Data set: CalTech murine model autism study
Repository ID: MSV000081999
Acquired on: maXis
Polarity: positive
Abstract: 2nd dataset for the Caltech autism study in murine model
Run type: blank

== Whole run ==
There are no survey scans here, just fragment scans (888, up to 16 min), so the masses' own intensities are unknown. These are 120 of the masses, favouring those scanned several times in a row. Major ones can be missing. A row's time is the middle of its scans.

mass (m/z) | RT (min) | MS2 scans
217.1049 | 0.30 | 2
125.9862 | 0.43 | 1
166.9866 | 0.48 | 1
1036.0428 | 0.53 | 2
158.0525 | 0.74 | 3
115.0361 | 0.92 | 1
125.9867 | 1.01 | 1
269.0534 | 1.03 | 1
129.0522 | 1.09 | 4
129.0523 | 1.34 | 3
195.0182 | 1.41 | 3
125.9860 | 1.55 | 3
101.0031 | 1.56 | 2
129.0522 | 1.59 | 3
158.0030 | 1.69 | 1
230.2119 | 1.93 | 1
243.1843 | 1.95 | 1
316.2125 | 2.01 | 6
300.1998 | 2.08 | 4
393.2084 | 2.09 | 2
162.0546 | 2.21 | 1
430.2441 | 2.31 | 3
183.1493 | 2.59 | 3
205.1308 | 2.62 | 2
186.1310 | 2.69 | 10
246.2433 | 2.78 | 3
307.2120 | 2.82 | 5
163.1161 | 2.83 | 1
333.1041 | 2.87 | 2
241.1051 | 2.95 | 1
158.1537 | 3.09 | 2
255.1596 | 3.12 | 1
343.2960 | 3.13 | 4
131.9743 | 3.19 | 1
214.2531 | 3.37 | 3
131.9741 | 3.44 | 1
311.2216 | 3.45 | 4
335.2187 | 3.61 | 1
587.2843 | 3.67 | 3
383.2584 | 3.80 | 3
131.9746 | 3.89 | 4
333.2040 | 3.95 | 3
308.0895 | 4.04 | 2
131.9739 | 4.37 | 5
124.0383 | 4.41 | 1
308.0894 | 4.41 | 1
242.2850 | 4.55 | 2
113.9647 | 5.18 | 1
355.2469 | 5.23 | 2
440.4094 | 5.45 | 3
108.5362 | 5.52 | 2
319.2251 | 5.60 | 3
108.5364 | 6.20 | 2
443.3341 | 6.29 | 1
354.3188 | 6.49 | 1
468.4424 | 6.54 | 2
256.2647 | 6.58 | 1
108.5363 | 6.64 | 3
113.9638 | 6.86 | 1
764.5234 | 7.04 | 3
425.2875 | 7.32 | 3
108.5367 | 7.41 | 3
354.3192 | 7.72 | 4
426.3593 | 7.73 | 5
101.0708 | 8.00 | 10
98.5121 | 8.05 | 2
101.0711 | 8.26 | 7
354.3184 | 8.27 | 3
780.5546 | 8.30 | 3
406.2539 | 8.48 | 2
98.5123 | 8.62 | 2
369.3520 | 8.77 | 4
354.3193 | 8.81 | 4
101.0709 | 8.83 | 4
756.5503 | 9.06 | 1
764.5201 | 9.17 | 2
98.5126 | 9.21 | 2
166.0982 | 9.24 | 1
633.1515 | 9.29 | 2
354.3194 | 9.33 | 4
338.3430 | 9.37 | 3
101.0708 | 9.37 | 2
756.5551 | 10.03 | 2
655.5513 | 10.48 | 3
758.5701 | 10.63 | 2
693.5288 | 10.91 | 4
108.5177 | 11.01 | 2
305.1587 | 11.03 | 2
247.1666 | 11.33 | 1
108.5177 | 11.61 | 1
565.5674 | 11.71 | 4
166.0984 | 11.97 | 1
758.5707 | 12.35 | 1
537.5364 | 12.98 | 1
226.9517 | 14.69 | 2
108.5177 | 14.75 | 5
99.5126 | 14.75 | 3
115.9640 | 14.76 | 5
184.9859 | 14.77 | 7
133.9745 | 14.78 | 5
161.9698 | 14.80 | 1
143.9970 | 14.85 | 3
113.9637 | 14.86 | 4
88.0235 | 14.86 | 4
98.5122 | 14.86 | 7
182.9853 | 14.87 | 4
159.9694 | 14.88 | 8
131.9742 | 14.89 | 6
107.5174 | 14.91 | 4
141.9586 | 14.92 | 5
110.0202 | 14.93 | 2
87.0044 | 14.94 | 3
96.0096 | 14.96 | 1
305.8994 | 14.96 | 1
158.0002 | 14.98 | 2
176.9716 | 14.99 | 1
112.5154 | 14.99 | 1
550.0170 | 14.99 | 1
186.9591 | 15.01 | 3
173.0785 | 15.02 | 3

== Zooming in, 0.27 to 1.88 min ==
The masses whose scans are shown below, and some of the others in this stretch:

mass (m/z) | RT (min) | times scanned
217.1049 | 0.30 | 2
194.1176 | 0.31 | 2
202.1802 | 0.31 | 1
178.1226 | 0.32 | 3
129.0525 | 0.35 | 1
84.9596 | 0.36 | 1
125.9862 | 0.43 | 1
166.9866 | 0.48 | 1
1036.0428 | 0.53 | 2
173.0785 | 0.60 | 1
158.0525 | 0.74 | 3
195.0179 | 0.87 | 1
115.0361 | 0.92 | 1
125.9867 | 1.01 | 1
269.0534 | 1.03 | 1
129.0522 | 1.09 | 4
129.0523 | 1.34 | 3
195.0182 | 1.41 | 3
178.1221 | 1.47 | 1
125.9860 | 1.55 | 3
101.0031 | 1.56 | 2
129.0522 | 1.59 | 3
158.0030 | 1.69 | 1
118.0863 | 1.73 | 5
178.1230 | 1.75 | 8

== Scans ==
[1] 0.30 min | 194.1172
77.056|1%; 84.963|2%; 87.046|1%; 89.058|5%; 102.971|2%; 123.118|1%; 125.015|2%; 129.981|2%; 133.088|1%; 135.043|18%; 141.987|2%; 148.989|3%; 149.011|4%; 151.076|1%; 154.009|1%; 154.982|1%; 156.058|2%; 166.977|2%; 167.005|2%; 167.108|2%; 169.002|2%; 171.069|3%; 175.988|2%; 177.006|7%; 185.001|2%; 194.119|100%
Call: Composition C11H16NO2+; not identified further.

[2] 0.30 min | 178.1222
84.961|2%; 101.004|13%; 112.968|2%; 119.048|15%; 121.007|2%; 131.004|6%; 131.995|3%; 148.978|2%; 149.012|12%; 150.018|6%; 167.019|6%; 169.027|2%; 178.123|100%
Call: Ion formula probably C11H16NO+.

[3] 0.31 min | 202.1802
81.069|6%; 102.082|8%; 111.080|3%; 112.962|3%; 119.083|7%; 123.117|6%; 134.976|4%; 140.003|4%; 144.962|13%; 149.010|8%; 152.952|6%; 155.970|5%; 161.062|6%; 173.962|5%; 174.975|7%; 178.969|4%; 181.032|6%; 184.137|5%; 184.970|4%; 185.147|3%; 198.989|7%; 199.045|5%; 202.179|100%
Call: Ion formula probably C11H24NO2+.

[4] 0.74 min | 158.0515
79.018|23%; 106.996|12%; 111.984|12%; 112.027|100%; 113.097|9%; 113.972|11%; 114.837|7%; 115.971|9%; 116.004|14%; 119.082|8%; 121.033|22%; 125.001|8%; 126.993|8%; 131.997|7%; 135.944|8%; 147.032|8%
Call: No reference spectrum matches. Formula: undetermined. Mass differences fit C3H6 to 116.004.

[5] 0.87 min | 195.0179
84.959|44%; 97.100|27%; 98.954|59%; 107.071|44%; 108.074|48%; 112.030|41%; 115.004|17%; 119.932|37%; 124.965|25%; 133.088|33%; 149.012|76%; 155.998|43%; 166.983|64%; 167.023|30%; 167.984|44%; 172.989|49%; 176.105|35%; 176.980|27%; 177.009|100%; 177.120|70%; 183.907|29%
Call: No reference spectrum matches. Formula: undetermined. Mass differences fit CO to 167.023, CH2O2 to 149.012.

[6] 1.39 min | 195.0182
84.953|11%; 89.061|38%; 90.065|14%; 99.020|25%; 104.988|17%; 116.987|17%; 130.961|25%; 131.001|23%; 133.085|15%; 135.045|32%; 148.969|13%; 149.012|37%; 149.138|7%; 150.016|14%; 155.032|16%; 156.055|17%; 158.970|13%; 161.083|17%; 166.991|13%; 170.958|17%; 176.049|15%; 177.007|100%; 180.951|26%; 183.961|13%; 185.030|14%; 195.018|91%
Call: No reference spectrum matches. Formula: undetermined. Mass differences fit H2O to 177.007, CH2O2 to 149.012, CH2O2 + H2O to 131.001.

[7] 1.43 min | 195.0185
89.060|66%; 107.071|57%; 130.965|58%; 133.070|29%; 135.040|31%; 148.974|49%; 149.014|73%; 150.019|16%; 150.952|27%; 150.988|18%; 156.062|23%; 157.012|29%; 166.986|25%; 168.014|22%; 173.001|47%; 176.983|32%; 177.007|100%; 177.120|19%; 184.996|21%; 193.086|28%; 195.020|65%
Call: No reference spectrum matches. Ranked ion formulas (unconfirmed): C8H9ClNaO2+, score 0.11. Mass differences fit H2O to 177.007, C2H4 to 166.986, CH2O2 to 149.014.

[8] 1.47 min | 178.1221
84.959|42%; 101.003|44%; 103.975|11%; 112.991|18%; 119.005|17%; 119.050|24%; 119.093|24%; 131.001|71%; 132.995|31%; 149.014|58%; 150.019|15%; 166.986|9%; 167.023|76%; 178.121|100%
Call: Ion formula probably C11H16NO+. This scan alone may not settle the call. Some main peaks are unassigned, so the spectrum may be mixed.

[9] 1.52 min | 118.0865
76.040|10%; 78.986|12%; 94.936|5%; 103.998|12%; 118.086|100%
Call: Ion formula probably C5H12NO2+.

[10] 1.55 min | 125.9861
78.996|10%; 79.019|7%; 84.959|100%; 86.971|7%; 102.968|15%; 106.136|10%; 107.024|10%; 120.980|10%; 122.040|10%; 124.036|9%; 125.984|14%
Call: Reads as calcium adduct ion (CaC3H4NO2+). Estimated probability 0.65.

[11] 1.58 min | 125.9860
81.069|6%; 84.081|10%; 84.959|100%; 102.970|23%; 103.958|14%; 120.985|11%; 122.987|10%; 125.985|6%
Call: Reads as calcium adduct ion (CaC3H4NO2+). Estimated probability 0.65.

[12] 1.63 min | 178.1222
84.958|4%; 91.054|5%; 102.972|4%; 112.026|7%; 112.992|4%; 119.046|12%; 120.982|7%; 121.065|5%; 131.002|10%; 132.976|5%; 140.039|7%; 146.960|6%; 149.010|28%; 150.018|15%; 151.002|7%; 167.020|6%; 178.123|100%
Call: Composition C11H16NO+; not identified further. This scan alone may not settle the call.

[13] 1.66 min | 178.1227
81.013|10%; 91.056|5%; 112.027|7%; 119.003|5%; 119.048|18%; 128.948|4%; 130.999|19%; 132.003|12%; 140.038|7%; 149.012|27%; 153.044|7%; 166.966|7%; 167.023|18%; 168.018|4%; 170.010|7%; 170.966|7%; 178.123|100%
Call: Composition C11H16NO+; not identified further. This scan alone may not settle the call.

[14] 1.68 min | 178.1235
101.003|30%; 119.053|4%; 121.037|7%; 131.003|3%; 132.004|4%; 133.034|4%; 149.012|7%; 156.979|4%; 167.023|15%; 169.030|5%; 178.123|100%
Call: Ion formula probably C11H16NO+. This scan alone may not settle the call.

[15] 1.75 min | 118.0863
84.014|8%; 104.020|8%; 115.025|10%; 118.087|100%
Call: Ion formula probably C5H12NO2+.

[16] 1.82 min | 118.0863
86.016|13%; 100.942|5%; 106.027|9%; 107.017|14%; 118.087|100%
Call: Ion formula probably C5H12NO2+.

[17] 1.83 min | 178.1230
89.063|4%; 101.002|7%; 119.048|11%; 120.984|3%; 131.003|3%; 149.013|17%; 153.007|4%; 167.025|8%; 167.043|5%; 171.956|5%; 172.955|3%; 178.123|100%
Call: Ion formula probably C11H16NO+. This scan alone may not settle the call.

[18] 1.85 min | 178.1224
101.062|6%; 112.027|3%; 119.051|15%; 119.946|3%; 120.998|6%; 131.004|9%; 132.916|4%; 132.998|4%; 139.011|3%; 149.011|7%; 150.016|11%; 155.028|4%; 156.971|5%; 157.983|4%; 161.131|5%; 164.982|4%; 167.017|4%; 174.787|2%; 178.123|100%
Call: Composition C11H16NO+; not identified further. This scan alone may not settle the call.

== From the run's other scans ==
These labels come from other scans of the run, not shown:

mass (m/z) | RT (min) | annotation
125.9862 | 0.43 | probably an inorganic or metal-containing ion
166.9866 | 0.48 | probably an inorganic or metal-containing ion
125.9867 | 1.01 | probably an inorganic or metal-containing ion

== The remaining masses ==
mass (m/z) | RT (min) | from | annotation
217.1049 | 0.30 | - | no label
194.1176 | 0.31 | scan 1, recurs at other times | probably C11H16NO2+ (perhaps background, or a peak's tail)
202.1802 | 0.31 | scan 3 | tentatively C11H24NO2+
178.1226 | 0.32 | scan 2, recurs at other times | tentatively C11H16NO+ (perhaps background, or a peak's tail)
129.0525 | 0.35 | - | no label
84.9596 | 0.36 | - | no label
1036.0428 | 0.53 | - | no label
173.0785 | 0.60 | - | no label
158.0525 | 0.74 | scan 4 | no label
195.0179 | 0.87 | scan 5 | no label
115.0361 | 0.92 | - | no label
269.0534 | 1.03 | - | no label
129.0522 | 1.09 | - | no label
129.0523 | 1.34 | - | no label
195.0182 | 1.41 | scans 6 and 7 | no label
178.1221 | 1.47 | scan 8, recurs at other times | tentatively C11H16NO+ (the spectrum may be mixed) (perhaps background, or a peak's tail)
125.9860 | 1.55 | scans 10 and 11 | probably a calcium adduct ion
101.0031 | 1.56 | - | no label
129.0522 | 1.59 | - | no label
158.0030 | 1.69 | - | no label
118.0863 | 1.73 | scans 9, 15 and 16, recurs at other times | tentatively C5H12NO2+ (perhaps background, or a peak's tail)
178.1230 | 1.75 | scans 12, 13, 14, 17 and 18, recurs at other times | probably C11H16NO+ (perhaps background, or a peak's tail)